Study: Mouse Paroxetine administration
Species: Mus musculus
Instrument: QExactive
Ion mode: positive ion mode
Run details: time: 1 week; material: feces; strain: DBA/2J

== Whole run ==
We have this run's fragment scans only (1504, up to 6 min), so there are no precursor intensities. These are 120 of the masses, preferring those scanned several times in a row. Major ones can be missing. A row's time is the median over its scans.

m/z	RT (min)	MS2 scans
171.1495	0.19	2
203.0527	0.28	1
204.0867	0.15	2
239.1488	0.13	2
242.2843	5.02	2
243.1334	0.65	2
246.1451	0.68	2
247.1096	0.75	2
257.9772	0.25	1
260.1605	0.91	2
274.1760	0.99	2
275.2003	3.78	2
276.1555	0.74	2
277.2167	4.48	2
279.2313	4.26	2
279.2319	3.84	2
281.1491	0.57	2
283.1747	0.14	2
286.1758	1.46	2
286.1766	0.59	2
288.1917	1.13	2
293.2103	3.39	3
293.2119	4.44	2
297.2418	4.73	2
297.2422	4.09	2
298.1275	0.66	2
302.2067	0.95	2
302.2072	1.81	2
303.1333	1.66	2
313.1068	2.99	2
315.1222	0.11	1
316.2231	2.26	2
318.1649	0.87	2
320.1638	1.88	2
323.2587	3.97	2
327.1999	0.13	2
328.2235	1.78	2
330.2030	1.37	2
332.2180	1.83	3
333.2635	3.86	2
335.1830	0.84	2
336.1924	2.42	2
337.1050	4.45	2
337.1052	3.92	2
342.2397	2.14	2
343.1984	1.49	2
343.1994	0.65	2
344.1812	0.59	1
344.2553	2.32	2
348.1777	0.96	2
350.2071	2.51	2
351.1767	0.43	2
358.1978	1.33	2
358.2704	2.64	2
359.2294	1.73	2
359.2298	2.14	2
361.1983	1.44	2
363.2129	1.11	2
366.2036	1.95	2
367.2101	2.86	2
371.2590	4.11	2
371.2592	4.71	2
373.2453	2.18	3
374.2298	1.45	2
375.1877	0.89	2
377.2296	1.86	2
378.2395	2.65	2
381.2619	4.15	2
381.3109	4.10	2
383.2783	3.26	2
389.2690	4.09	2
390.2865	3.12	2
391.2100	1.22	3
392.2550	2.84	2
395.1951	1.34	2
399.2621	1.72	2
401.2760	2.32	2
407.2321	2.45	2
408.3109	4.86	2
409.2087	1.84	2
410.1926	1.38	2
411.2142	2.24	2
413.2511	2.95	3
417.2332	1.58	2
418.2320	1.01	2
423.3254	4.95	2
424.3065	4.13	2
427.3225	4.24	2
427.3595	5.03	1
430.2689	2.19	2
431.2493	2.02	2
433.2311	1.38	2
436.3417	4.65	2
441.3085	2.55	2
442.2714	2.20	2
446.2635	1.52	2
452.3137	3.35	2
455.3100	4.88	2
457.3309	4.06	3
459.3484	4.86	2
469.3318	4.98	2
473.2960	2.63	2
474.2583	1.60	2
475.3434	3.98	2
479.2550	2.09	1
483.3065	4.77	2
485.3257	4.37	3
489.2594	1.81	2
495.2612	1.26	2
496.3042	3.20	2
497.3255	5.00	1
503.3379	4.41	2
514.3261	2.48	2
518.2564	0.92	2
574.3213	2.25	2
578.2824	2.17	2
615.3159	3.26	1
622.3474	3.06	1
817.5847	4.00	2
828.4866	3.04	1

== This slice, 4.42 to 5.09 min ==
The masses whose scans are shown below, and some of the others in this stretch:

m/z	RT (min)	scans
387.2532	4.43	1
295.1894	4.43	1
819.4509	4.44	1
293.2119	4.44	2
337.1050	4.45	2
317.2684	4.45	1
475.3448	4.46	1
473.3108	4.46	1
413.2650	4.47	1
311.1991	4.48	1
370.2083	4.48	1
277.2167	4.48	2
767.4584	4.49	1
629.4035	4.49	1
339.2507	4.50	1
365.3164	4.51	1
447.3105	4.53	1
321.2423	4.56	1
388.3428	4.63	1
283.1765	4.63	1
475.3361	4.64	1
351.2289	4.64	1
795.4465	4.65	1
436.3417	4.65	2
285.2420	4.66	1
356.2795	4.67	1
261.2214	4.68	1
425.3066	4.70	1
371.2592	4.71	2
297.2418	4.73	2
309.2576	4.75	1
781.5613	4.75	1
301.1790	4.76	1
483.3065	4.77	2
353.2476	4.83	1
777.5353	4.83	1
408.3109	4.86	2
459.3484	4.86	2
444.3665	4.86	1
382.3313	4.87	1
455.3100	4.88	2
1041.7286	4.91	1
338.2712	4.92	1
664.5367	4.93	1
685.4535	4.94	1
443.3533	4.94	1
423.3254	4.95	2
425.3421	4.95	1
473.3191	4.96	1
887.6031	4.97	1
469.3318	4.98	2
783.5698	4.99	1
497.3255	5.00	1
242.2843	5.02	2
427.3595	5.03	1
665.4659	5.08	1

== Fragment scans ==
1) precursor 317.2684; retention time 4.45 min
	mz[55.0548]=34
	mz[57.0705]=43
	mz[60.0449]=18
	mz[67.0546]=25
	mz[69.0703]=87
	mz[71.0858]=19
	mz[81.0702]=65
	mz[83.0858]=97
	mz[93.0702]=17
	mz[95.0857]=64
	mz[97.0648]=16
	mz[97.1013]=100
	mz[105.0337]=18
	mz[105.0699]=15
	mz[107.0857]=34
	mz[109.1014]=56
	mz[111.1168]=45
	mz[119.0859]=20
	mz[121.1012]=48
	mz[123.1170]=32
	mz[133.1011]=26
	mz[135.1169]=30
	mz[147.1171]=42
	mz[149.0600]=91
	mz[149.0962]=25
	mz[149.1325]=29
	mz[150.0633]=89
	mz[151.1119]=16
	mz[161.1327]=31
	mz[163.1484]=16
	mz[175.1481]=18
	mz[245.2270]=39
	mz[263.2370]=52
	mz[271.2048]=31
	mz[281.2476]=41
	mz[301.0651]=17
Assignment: [M+H]+ of C18H36O4; probably 9,10-Dihydroxystearic acid, CCCCCCCCC(O)C(O)CCCCCCCC(=O)O or a near isomer. Confidence 0.82. Class: Fatty Acyls.
Fragment ions: m/z 55.0548 C4H7+ | m/z 57.0705 C4H9+ | m/z 67.0546 C5H7+ | m/z 69.0703 C5H9+ | m/z 71.0858 C5H11+ | m/z 81.0702 C6H9+ | m/z 83.0858 C6H11+ | m/z 93.0702 C7H9+ | m/z 95.0857 C7H11+ | m/z 97.0648 C6H9O+ | m/z 97.1013 C7H13+ | m/z 105.0699 C8H9+ | m/z 107.0857 C8H11+ | m/z 109.1014 C8H13+ | m/z 111.1168 C8H15+ | m/z 119.0859 C9H11+ | m/z 121.1012 C9H13+ | m/z 123.1170 C9H15+ | m/z 133.1011 C10H13+ | m/z 135.1169 C10H15+ | m/z 147.1171 C11H15+ | m/z 149.0962 C10H13O+ | m/z 149.1325 C11H17+ | m/z 151.1119 C10H15O+ | m/z 161.1327 C12H17+ | m/z 163.1484 C12H19+ | m/z 245.2270 C18H29+ | m/z 263.2370 C18H31O+ (loss of 3 H2O) | m/z 281.2476 C18H33O2+ (loss of 2 H2O)

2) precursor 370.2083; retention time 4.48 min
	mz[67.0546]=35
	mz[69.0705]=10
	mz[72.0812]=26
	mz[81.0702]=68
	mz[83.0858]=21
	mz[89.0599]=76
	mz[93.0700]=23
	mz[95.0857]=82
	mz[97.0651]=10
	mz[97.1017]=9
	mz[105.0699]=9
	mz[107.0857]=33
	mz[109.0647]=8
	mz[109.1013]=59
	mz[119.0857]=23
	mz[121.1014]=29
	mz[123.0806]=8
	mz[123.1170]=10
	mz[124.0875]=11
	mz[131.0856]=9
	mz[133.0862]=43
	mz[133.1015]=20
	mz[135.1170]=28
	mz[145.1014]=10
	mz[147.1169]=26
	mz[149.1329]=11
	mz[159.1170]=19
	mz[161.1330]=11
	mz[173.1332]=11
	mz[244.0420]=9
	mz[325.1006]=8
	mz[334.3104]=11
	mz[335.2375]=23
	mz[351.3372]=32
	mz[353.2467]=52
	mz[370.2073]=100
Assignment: Small ions: 161.1330 C12H17+, 159.1170 C12H15+, 149.1329 C11H17+, 147.1169 C11H15+, 145.1014 C11H13+, 135.1170 C10H15+, 133.1015 C10H13+, 133.0862 C6H13O3+, 131.0856 C10H11+, 123.1170 C9H15+, 121.1014 C9H13+, 119.0857 C9H11+, 109.1013 C8H13+, 107.0857 C8H11+, 105.0699 C8H9+, 97.1017 C7H13+, 97.0651 C6H9O+, 95.0857 C7H11+, 93.0700 C7H9+, 89.0599 C4H9O2+, 83.0858 C6H11+, 81.0702 C6H9+, 72.0812 C4H10N+, 69.0705 C5H9+, 67.0546 C5H7+. Often a marker: 133.0862 (polyethylene glycol unit), 89.0599 (polyethylene glycol unit); isomers are possible. Tentative formulas, best first: C15H32NO9+ 0.17.

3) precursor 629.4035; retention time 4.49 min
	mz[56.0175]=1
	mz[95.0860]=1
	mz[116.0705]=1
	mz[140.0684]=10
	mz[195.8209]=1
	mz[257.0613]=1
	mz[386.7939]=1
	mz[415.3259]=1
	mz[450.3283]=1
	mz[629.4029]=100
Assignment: Ion formula C35H58NaO8+; adduct and structure open. This ion alone may not settle the call.

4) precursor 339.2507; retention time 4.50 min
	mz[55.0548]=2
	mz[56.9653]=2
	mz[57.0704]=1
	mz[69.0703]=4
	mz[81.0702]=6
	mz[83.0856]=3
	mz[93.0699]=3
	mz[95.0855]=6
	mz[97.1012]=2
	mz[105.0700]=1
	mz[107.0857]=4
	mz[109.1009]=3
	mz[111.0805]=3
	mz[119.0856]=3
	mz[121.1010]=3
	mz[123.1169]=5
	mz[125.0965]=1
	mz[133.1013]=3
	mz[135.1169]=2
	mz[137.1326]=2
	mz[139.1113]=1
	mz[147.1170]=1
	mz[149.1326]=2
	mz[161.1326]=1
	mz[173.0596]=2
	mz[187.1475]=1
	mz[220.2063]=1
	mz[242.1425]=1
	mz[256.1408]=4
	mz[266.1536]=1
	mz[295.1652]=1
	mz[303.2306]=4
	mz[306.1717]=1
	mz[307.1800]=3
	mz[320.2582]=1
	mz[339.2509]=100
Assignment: Appears at about the same time as scan 1, and the two masses fit one molecule, C18H36O4, as [M+H]+ there and [M+Na]+ here. From this scan alone: Neutral losses: 2 H2O to 303.2306. Small ions: 137.1326 C10H17+, 135.1169 C10H15+, 133.1013 C10H13+, 125.0965 C8H13O+, 123.1169 C9H15+, 121.1010 C9H13+, 119.0856 C9H11+, 109.1009 C8H13+, 107.0857 C8H11+, 105.0700 C8H9+, 97.1012 C7H13+, 95.0855 C7H11+, 93.0699 C7H9+, 83.0856 C6H11+, 81.0702 C6H9+, 69.0703 C5H9+, 57.0704 C4H9+, 55.0548 C4H7+. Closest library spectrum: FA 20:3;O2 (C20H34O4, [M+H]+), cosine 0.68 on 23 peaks; too weak to name it. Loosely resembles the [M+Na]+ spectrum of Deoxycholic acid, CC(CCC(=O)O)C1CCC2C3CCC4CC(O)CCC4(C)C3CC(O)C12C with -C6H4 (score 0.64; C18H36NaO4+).

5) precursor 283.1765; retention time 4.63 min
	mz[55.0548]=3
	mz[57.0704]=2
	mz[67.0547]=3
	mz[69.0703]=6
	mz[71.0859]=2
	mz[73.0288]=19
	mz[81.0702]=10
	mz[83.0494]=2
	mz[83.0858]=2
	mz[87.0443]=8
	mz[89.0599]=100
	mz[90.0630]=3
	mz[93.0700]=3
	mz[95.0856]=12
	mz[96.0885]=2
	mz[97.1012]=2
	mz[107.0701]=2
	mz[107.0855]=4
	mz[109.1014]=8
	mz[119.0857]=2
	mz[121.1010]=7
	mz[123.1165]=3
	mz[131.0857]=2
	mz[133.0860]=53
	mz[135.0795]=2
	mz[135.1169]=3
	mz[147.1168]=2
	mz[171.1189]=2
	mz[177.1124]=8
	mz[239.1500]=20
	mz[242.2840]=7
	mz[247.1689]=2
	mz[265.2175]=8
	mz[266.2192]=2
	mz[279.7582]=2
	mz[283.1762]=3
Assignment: [M+H]+ of C12H26O7; probably Hexaethylene glycol, OCCOCCOCCOCCOCCOCCO or a near isomer. Confidence 0.84. Class: Organooxygen compounds.
Fragment ions: m/z 69.0703 C5H9+ | m/z 73.0288 C3H5O2+ | m/z 81.0702 C6H9+ | m/z 87.0443 C4H7O2+ | m/z 89.0599 C4H9O2+ | m/z 95.0856 C7H11+ | m/z 107.0855 C8H11+ | m/z 109.1014 C8H13+ | m/z 121.1010 C9H13+ | m/z 133.0860 C6H13O3+ | m/z 177.1124 C8H17O4+ | m/z 239.1500 C10H23O6+ (loss of C2H4O) | m/z 283.1762 C12H27O7+ (precursor)
Chance of each structure for C12H26O7 [M+H]+: Hexaethylene glycol, OCCOCCOCCOCCOCCOCCO, p=43% | other, p=57%

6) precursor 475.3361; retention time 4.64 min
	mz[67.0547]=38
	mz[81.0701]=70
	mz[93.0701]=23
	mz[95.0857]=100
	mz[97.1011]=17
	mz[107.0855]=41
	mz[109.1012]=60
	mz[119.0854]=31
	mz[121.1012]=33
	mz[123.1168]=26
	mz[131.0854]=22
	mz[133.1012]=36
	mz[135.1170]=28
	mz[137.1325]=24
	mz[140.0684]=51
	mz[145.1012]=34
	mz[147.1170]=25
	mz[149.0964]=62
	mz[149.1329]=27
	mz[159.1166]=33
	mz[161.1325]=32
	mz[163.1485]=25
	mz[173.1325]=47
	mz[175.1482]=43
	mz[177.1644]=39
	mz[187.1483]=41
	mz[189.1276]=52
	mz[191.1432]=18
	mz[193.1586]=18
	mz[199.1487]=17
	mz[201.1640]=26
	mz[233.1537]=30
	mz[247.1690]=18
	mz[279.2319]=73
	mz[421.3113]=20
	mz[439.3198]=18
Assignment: Small ions: 173.1325 C13H17+, 163.1485 C12H19+, 161.1325 C12H17+, 159.1166 C12H15+, 149.1329 C11H17+, 147.1170 C11H15+, 145.1012 C11H13+, 137.1325 C10H17+, 135.1170 C10H15+, 133.1012 C10H13+, 131.0854 C10H11+, 123.1168 C9H15+, 121.1012 C9H13+, 119.0854 C9H11+, 109.1012 C8H13+, 107.0855 C8H11+, 97.1011 C7H13+, 95.0857 C7H11+, 93.0701 C7H9+, 81.0701 C6H9+, 67.0547 C5H7+.

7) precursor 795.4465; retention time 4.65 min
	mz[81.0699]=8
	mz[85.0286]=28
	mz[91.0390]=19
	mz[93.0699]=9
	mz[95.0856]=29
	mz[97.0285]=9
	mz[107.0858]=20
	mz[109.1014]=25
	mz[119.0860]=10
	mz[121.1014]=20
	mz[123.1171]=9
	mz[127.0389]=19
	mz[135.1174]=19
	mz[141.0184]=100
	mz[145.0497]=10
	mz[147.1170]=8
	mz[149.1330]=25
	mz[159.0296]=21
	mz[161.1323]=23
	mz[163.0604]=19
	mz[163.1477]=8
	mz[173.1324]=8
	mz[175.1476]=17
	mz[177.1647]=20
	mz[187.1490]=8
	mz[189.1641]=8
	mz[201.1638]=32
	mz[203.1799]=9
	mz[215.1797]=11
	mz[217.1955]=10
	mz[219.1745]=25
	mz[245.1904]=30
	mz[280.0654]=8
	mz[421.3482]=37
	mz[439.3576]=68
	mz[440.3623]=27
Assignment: Likely formula C42H66O14 ([M+H]+, ion C42H67O14+). Confidence 0.87. Class: Prenol lipids.
Fragment ions: m/z 81.0699 C6H9+ | m/z 85.0286 C4H5O2+ | m/z 91.0390 C3H7O3+ | m/z 93.0699 C7H9+ | m/z 95.0856 C7H11+ | m/z 97.0285 C5H5O2+ | m/z 107.0858 C8H11+ | m/z 109.1014 C8H13+ | m/z 119.0860 C9H11+ | m/z 121.1014 C9H13+ | m/z 123.1171 C9H15+ | m/z 127.0389 C6H7O3+ | m/z 135.1174 C10H15+ | m/z 141.0184 C6H5O4+ | m/z 145.0497 C6H9O4+ | m/z 147.1170 C11H15+ | m/z 149.1330 C11H17+ | m/z 159.0296 C6H7O5+ | m/z 161.1323 C12H17+ | m/z 163.0604 C6H11O5+ | m/z 163.1477 C12H19+ | m/z 173.1324 C13H17+ | m/z 175.1476 C13H19+ | m/z 177.1647 C13H21+ | m/z 187.1490 C14H19+ | m/z 189.1641 C14H21+ | m/z 201.1638 C15H21+ | m/z 203.1799 C15H23+ | m/z 215.1797 C16H23+ | m/z 217.1955 C16H25+ | m/z 219.1745 C15H23O+ | m/z 245.1904 C17H25O+ | m/z 421.3482 C30H45O+ | m/z 439.3576 C30H47O2+
Chance of each structure for C42H66O14 [M+H]+: CC1(C)CC(=O)C2(C)CCC3(C)C(=CCC4C5(C)CCC(OC6OC(C(=O)O)C(O)C(O)C6OC6OC(CO)C(O)C(O)C6O)C(C)(CO)C5CCC43C)C2C1, p=14% | other, p=86%

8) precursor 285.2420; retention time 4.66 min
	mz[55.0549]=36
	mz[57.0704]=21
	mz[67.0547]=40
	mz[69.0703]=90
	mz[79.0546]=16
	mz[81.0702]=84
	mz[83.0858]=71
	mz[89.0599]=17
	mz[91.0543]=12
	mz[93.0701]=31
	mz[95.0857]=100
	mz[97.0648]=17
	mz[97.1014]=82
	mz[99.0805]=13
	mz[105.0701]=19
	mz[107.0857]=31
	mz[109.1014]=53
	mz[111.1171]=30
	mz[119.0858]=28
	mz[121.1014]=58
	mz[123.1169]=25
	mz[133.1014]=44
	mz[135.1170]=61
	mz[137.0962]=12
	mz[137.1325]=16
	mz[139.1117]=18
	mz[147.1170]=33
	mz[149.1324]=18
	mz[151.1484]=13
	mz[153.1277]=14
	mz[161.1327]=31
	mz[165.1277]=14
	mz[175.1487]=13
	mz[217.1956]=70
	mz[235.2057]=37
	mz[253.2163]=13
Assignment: Ion formula C17H33O3+; adduct and structure open. Confidence 1.00. Class: Fatty Acyls.
Fragment ions: m/z 55.0549 C4H7+ | m/z 57.0704 C4H9+ | m/z 67.0547 C5H7+ | m/z 69.0703 C5H9+ | m/z 79.0546 C6H7+ | m/z 81.0702 C6H9+ | m/z 83.0858 C6H11+ | m/z 91.0543 C7H7+ | m/z 93.0701 C7H9+ | m/z 95.0857 C7H11+ | m/z 97.0648 C6H9O+ | m/z 97.1014 C7H13+ | m/z 99.0805 C6H11O+ | m/z 105.0701 C8H9+ | m/z 107.0857 C8H11+ | m/z 109.1014 C8H13+ | m/z 111.1171 C8H15+ | m/z 119.0858 C9H11+ | m/z 121.1014 C9H13+ | m/z 123.1169 C9H15+ | m/z 133.1014 C10H13+ | m/z 135.1170 C10H15+ | m/z 137.0962 C9H13O+ | m/z 137.1325 C10H17+ | m/z 139.1117 C9H15O+ | m/z 147.1170 C11H15+ | m/z 149.1324 C11H17+ | m/z 151.1484 C11H19+ | m/z 153.1277 C10H17O+ | m/z 217.1956 C16H25+ | m/z 235.2057 C16H27O+ | m/z 253.2163 C16H29O2+ (loss of CH4O)

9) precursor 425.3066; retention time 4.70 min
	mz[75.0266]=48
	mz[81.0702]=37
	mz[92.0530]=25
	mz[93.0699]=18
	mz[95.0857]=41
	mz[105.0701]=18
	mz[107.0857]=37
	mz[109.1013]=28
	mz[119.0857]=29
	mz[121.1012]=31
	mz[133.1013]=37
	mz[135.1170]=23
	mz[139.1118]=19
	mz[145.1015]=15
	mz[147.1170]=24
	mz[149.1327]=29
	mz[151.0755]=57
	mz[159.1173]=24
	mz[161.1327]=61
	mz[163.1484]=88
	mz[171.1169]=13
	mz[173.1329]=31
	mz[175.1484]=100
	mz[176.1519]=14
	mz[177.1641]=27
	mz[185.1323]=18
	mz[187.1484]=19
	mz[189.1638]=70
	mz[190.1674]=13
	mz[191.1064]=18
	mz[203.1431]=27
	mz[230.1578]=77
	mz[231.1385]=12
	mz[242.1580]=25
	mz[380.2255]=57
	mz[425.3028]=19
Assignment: Likely formula C28H40O3 ([M+H]+, ion C28H41O3+). Confidence 0.85.
Fragment ions: m/z 81.0702 C6H9+ | m/z 93.0699 C7H9+ | m/z 95.0857 C7H11+ | m/z 105.0701 C8H9+ | m/z 107.0857 C8H11+ | m/z 109.1013 C8H13+ | m/z 119.0857 C9H11+ | m/z 121.1012 C9H13+ | m/z 133.1013 C10H13+ | m/z 135.1170 C10H15+ | m/z 139.1118 C9H15O+ | m/z 145.1015 C11H13+ | m/z 147.1170 C11H15+ | m/z 149.1327 C11H17+ | m/z 151.0755 C9H11O2+ | m/z 159.1173 C12H15+ | m/z 161.1327 C12H17+ | m/z 163.1484 C12H19+ | m/z 171.1169 C13H15+ | m/z 173.1329 C13H17+ | m/z 175.1484 C13H19+ | m/z 177.1641 C13H21+ | m/z 185.1323 C14H17+ | m/z 187.1484 C14H19+ | m/z 189.1638 C14H21+ | m/z 191.1064 C12H15O2+ | m/z 203.1431 C14H19O+ | m/z 231.1385 C15H19O2+ | m/z 425.3028 C28H41O3+ (precursor)

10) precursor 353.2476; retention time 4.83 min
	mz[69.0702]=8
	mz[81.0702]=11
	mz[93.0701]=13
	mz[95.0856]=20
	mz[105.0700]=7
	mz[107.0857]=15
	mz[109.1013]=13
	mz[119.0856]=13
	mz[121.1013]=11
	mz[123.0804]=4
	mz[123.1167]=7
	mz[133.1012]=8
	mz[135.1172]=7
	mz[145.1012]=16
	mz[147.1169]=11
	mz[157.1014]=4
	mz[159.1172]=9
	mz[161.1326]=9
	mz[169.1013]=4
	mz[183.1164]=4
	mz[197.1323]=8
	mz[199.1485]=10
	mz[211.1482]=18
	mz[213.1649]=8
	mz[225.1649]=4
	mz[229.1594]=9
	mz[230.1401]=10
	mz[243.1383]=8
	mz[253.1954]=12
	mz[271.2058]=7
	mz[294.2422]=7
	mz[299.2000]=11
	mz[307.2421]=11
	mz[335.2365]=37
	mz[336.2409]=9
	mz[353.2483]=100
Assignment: Ion formula C24H33O2+; adduct and structure open. Confidence 0.99.
Fragment ions: m/z 69.0702 C5H9+ | m/z 81.0702 C6H9+ | m/z 93.0701 C7H9+ | m/z 95.0856 C7H11+ | m/z 105.0700 C8H9+ | m/z 107.0857 C8H11+ | m/z 109.1013 C8H13+ | m/z 119.0856 C9H11+ | m/z 121.1013 C9H13+ | m/z 123.0804 C8H11O+ | m/z 123.1167 C9H15+ | m/z 133.1012 C10H13+ | m/z 135.1172 C10H15+ | m/z 145.1012 C11H13+ | m/z 147.1169 C11H15+ | m/z 157.1014 C12H13+ | m/z 159.1172 C12H15+ | m/z 161.1326 C12H17+ | m/z 169.1013 C13H13+ | m/z 183.1164 C14H15+ | m/z 197.1323 C15H17+ | m/z 199.1485 C15H19+ | m/z 211.1482 C16H19+ | m/z 213.1649 C16H21+ | m/z 225.1649 C17H21+ | m/z 229.1594 C16H21O+ | m/z 243.1383 C16H19O2+ | m/z 253.1954 C19H25+ | m/z 271.2058 C19H27O+ (loss of C5H6O) | m/z 299.2000 C20H27O2+ (loss of C4H6) | m/z 307.2421 C23H31+ (loss of CH2O2) | m/z 335.2365 C24H31O+ (loss of H2O) | m/z 353.2483 C24H33O2+ (precursor)

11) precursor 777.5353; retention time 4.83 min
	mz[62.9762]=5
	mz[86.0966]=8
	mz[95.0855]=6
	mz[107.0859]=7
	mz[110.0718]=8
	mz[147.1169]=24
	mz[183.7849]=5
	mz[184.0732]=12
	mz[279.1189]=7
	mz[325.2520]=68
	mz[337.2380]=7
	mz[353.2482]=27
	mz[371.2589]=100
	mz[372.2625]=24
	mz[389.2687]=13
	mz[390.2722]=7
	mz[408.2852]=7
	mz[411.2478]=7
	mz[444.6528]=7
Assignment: Tentative composition C48H73O8+. Confidence 0.90.
Fragment ions: m/z 95.0855 C7H11+ | m/z 107.0859 C8H11+ | m/z 147.1169 C11H15+ | m/z 279.1189 C22H15+ | m/z 325.2520 C23H33O+ | m/z 337.2380 C20H33O4+ | m/z 353.2482 C24H33O2+ | m/z 371.2589 C24H35O3+ | m/z 389.2687 C24H37O4+

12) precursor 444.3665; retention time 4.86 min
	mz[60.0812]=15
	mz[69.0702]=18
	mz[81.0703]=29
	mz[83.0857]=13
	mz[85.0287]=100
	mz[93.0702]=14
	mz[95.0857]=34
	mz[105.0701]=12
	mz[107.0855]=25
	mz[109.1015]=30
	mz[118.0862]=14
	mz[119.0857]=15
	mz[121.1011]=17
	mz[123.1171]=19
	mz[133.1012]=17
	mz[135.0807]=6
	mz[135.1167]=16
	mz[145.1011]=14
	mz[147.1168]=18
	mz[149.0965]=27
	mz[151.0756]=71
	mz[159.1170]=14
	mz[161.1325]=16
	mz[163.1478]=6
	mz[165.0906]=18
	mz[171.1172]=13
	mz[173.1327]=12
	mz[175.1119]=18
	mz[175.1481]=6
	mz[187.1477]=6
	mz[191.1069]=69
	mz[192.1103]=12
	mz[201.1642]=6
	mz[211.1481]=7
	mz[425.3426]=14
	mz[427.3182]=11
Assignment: Fragments are those of a acylcarnitine. Mass fits CAR 18:0;O, C25H49NO5, as [M+H]+.
Fragment ions: m/z 60.0812 C3H10N+ | m/z 69.0702 C5H9+ | m/z 81.0703 C6H9+ | m/z 83.0857 C6H11+ | m/z 85.0287 C4H5O2+ | m/z 93.0702 C7H9+ | m/z 95.0857 C7H11+ | m/z 105.0701 C8H9+ | m/z 107.0855 C8H11+ | m/z 109.1015 C8H13+ | m/z 118.0862 C5H12NO2+ | m/z 119.0857 C9H11+ | m/z 121.1011 C9H13+ | m/z 123.1171 C9H15+ | m/z 133.1012 C10H13+ | m/z 135.0807 C9H11O+ | m/z 135.1167 C10H15+ | m/z 145.1011 C11H13+ | m/z 147.1168 C11H15+ | m/z 149.0965 C10H13O+ | m/z 151.0756 C9H11O2+ | m/z 159.1170 C12H15+ | m/z 161.1325 C12H17+ | m/z 163.1478 C12H19+ | m/z 165.0906 C10H13O2+ | m/z 171.1172 C13H15+ | m/z 173.1327 C13H17+ | m/z 175.1119 C12H15O+ | m/z 175.1481 C13H19+ | m/z 187.1477 C14H19+ | m/z 191.1069 C12H15O2+ | m/z 201.1642 C15H21+ | m/z 211.1481 C16H19+

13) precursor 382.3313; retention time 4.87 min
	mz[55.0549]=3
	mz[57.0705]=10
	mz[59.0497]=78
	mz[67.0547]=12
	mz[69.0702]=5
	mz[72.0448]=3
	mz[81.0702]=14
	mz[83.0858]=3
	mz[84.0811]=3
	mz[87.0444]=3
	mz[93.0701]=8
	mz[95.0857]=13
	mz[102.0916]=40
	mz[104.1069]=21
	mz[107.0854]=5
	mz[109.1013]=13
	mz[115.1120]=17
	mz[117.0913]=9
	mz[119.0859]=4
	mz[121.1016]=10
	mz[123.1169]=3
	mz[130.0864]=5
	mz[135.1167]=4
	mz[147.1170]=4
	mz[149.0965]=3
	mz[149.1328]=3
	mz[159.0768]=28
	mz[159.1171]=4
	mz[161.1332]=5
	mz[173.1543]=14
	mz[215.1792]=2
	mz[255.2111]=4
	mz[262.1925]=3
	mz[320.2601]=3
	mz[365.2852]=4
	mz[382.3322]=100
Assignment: Ion formula C23H44NO3+; adduct and structure open. Confidence 0.95.
Fragment ions: m/z 57.0705 C4H9+ | m/z 59.0497 C3H7O+ | m/z 67.0547 C5H7+ | m/z 69.0702 C5H9+ | m/z 72.0448 C3H6NO+ | m/z 81.0702 C6H9+ | m/z 87.0444 C4H7O2+ | m/z 93.0701 C7H9+ | m/z 95.0857 C7H11+ | m/z 102.0916 C5H12NO+ | m/z 104.1069 C5H14NO+ | m/z 107.0854 C8H11+ | m/z 109.1013 C8H13+ | m/z 115.1120 C7H15O+ | m/z 117.0913 C6H13O2+ | m/z 119.0859 C9H11+ | m/z 121.1016 C9H13+ | m/z 130.0864 C6H12NO2+ | m/z 135.1167 C10H15+ | m/z 147.1170 C11H15+ | m/z 149.1328 C11H17+ | m/z 159.1171 C12H15+ | m/z 161.1332 C12H17+ | m/z 173.1543 C10H21O2+ | m/z 320.2601 C20H34NO2+ | m/z 382.3322 C23H44NO3+ (precursor)

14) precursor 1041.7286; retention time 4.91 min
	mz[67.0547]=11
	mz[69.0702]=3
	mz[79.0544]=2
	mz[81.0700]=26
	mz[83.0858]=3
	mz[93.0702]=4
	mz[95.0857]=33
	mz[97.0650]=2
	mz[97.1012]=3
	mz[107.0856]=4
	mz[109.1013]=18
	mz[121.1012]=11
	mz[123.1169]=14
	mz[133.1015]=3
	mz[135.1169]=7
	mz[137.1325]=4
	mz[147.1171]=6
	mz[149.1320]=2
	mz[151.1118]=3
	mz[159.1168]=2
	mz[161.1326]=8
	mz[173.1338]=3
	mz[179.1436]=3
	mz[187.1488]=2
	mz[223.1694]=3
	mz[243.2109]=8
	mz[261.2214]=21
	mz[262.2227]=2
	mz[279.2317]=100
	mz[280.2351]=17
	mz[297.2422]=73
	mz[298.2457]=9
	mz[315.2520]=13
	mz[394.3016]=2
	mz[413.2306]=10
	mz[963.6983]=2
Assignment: Small ions: 161.1326 C12H17+, 147.1171 C11H15+, 135.1169 C10H15+, 123.1169 C9H15+, 121.1012 C9H13+, 109.1013 C8H13+, 95.0857 C7H11+, 81.0700 C6H9+, 67.0547 C5H7+.

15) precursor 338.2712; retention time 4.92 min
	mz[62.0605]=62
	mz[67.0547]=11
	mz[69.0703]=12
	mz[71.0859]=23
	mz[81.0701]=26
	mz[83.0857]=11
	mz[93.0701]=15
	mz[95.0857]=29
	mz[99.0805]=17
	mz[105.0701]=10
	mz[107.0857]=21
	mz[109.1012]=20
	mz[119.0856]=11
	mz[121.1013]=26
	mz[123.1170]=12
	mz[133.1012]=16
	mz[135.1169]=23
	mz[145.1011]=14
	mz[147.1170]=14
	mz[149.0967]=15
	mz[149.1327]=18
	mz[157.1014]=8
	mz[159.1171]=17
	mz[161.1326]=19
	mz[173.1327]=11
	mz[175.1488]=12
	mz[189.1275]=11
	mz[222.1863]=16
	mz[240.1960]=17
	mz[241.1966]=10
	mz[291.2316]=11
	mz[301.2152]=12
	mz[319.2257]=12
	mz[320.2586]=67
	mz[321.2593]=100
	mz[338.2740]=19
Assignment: Ion formula C20H36NO3+; adduct and structure open. Confidence 0.99.
Fragment ions: m/z 62.0605 C2H8NO+ | m/z 67.0547 C5H7+ | m/z 69.0703 C5H9+ | m/z 71.0859 C5H11+ | m/z 81.0701 C6H9+ | m/z 83.0857 C6H11+ | m/z 93.0701 C7H9+ | m/z 95.0857 C7H11+ | m/z 99.0805 C6H11O+ | m/z 105.0701 C8H9+ | m/z 107.0857 C8H11+ | m/z 109.1012 C8H13+ | m/z 119.0856 C9H11+ | m/z 121.1013 C9H13+ | m/z 123.1170 C9H15+ | m/z 133.1012 C10H13+ | m/z 135.1169 C10H15+ | m/z 145.1011 C11H13+ | m/z 147.1170 C11H15+ | m/z 149.0967 C10H13O+ | m/z 149.1327 C11H17+ | m/z 157.1014 C12H13+ | m/z 159.1171 C12H15+ | m/z 161.1326 C12H17+ | m/z 173.1327 C13H17+ | m/z 175.1488 C13H19+ | m/z 222.1863 C14H24NO+ | m/z 240.1960 C14H26NO2+ (loss of C6H10O) | m/z 241.1966 C18H25+ | m/z 291.2316 C19H31O2+ (loss of CH5NO) | m/z 320.2586 C20H34NO2+ (loss of H2O)

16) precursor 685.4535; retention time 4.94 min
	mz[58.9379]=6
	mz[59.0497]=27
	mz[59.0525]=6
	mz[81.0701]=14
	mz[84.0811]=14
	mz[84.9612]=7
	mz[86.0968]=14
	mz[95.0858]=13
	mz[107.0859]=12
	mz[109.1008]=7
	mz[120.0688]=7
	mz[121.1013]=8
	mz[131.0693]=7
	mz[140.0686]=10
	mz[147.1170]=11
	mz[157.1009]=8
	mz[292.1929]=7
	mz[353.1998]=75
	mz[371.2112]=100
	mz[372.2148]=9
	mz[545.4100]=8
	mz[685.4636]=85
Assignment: Small ions: 157.1009 C12H13+, 147.1170 C11H15+, 121.1013 C9H13+, 109.1008 C8H13+, 107.0859 C8H11+, 95.0858 C7H11+, 86.0968 C5H12N+, 84.0811 C5H10N+, 81.0701 C6H9+, 59.0497 C3H7O+.

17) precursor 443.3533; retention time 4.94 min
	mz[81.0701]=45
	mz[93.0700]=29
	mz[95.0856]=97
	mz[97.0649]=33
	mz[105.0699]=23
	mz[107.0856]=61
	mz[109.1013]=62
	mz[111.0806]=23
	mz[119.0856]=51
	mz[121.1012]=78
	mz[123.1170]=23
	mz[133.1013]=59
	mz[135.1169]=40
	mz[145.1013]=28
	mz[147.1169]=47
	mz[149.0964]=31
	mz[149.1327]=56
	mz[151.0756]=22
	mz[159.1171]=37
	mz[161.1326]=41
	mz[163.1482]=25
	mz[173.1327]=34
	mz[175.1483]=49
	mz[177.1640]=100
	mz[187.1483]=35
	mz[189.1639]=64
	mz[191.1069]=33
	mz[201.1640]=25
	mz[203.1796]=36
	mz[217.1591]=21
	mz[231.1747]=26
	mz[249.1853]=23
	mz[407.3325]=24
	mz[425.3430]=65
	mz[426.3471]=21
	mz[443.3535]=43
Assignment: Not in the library, but it fragments like 22-Hydoxy-2-hopen-1-one (CC(C)(O)C1CCC2(C)C1CCC1(C)C2CCC2C3(C)C(=O)C=CC(C)(C)C3CCC21C) offset by +1.9793 = +O -CH2. Ion C29H47O3+, neutral C29H46O3. The scaffold is a hypothesis.
Fragment ions: m/z 81.0701 C6H9+ | m/z 93.0700 C7H9+ | m/z 95.0856 C7H11+ | m/z 97.0649 C6H9O+ | m/z 105.0699 C8H9+ | m/z 107.0856 C8H11+ | m/z 109.1013 C8H13+ | m/z 111.0806 C7H11O+ | m/z 119.0856 C9H11+ | m/z 121.1012 C9H13+ | m/z 123.1170 C9H15+ | m/z 133.1013 C10H13+ | m/z 135.1169 C10H15+ | m/z 145.1013 C11H13+ | m/z 147.1169 C11H15+ | m/z 149.0964 C10H13O+ | m/z 149.1327 C11H17+ | m/z 151.0756 C9H11O2+ | m/z 159.1171 C12H15+ | m/z 161.1326 C12H17+ | m/z 163.1482 C12H19+ | m/z 173.1327 C13H17+ | m/z 175.1483 C13H19+ | m/z 177.1640 C13H21+ | m/z 187.1483 C14H19+ | m/z 189.1639 C14H21+ | m/z 201.1640 C15H21+ | m/z 203.1796 C15H23+ | m/z 217.1591 C15H21O+ | m/z 407.3325 C29H43O+ (loss of 2 H2O) | m/z 425.3430 C29H45O2+ (loss of H2O) | m/z 443.3535 C29H47O3+ (precursor)

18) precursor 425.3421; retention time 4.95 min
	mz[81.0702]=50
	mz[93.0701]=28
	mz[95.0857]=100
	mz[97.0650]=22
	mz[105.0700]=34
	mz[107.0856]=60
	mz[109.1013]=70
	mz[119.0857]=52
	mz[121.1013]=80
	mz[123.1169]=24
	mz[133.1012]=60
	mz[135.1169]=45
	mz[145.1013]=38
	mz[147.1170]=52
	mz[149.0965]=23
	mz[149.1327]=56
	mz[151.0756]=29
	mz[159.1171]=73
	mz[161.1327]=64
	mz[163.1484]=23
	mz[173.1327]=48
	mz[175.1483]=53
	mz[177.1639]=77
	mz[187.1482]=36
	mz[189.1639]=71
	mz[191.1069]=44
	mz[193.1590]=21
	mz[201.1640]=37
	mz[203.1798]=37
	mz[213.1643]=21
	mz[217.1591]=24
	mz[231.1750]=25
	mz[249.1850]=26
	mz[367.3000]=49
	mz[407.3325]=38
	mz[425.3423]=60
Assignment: Ion formula C29H45O2+; adduct and structure open. Confidence 1.00.
Fragment ions: m/z 81.0702 C6H9+ | m/z 93.0701 C7H9+ | m/z 95.0857 C7H11+ | m/z 97.0650 C6H9O+ | m/z 105.0700 C8H9+ | m/z 107.0856 C8H11+ | m/z 109.1013 C8H13+ | m/z 119.0857 C9H11+ | m/z 121.1013 C9H13+ | m/z 123.1169 C9H15+ | m/z 133.1012 C10H13+ | m/z 135.1169 C10H15+ | m/z 145.1013 C11H13+ | m/z 147.1170 C11H15+ | m/z 149.0965 C10H13O+ | m/z 149.1327 C11H17+ | m/z 151.0756 C9H11O2+ | m/z 159.1171 C12H15+ | m/z 161.1327 C12H17+ | m/z 163.1484 C12H19+ | m/z 173.1327 C13H17+ | m/z 175.1483 C13H19+ | m/z 177.1639 C13H21+ | m/z 187.1482 C14H19+ | m/z 189.1639 C14H21+ | m/z 191.1069 C12H15O2+ | m/z 193.1590 C13H21O+ | m/z 201.1640 C15H21+ | m/z 203.1798 C15H23+ | m/z 213.1643 C16H21+ | m/z 217.1591 C15H21O+ | m/z 231.1750 C16H23O+ | m/z 249.1850 C16H25O2+ | m/z 367.3000 C26H39O+ (loss of C3H6O) | m/z 407.3325 C29H43O+ (loss of H2O) | m/z 425.3423 C29H45O2+ (precursor)

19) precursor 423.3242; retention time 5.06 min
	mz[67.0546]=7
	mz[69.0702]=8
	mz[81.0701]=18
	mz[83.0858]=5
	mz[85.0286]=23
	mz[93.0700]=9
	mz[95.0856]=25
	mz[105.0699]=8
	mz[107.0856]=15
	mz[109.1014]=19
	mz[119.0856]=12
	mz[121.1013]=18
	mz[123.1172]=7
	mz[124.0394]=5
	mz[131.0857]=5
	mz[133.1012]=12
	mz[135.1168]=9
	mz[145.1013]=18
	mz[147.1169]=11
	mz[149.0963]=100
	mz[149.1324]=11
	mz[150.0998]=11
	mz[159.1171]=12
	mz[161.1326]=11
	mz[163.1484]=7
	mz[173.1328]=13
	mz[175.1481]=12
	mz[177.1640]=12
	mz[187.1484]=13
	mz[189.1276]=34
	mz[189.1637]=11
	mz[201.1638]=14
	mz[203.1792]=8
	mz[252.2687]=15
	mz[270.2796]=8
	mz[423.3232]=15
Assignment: Ion formula C29H43O2+; adduct and structure open. Confidence 0.99.
Fragment ions: m/z 67.0546 C5H7+ | m/z 69.0702 C5H9+ | m/z 81.0701 C6H9+ | m/z 83.0858 C6H11+ | m/z 85.0286 C4H5O2+ | m/z 93.0700 C7H9+ | m/z 95.0856 C7H11+ | m/z 105.0699 C8H9+ | m/z 107.0856 C8H11+ | m/z 109.1014 C8H13+ | m/z 119.0856 C9H11+ | m/z 121.1013 C9H13+ | m/z 123.1172 C9H15+ | m/z 131.0857 C10H11+ | m/z 133.1012 C10H13+ | m/z 135.1168 C10H15+ | m/z 145.1013 C11H13+ | m/z 147.1169 C11H15+ | m/z 149.0963 C10H13O+ | m/z 149.1324 C11H17+ | m/z 159.1171 C12H15+ | m/z 161.1326 C12H17+ | m/z 163.1484 C12H19+ | m/z 173.1328 C13H17+ | m/z 175.1481 C13H19+ | m/z 177.1640 C13H21+ | m/z 187.1484 C14H19+ | m/z 189.1276 C13H17O+ | m/z 189.1637 C14H21+ | m/z 201.1638 C15H21+ | m/z 203.1792 C15H23+ | m/z 423.3232 C29H43O2+ (precursor)

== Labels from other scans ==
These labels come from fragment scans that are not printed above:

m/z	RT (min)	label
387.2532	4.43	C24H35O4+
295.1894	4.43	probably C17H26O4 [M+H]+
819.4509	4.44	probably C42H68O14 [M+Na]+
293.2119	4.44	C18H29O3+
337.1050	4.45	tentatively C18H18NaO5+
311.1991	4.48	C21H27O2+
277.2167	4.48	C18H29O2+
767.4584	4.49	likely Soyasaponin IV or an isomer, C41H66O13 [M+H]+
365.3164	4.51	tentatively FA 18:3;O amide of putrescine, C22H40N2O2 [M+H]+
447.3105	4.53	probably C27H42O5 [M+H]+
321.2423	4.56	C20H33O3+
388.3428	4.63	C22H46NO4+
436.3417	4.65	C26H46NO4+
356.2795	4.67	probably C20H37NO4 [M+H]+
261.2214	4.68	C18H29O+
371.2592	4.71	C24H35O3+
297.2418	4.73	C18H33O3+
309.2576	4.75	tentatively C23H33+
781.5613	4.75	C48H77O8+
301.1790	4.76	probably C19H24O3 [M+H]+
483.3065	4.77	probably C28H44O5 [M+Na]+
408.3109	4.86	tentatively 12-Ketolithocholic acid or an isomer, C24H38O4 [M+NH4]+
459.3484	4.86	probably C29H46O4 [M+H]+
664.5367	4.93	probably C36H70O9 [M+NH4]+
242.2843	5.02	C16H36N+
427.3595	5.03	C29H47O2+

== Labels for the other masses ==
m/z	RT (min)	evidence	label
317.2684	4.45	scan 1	likely 9,10-Dihydroxystearic acid or an isomer, C18H36O4 [M+H]+
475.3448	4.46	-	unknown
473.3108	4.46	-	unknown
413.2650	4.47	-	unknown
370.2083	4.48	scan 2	unknown
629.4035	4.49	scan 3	probably C35H58NaO8+
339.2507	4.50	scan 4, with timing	probably [M+Na]+ of the molecule that gives 317.2684 (likely 9,10-Dihydroxystearic acid or an isomer)
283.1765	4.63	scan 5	likely Hexaethylene glycol or an isomer, C12H26O7 [M+H]+, usually a lab contaminant
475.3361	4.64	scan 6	unknown
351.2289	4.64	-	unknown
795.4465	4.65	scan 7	probably C42H66O14 [M+H]+
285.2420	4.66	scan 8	C17H33O3+
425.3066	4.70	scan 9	probably C28H40O3 [M+H]+
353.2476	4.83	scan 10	C24H33O2+
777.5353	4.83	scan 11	tentatively C48H73O8+
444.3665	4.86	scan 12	CAR 18:0;O, C25H49NO5 [M+H]+
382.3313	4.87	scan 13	C23H44NO3+
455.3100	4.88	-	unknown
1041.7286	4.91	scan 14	unknown
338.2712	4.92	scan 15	C20H36NO3+
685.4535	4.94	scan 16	unknown
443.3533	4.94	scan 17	C29H47O3+
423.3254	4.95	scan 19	C29H43O2+
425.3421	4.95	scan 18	C29H45O2+
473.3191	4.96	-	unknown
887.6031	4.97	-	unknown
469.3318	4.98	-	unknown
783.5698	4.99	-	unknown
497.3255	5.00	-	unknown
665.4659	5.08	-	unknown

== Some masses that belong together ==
- At 4.45 min, 2 masses probably come from one molecule, likely 9,10-Dihydroxystearic acid or an isomer (C18H36O4): 317.2684 [M+H]+ and 339.2507 [M+Na]+.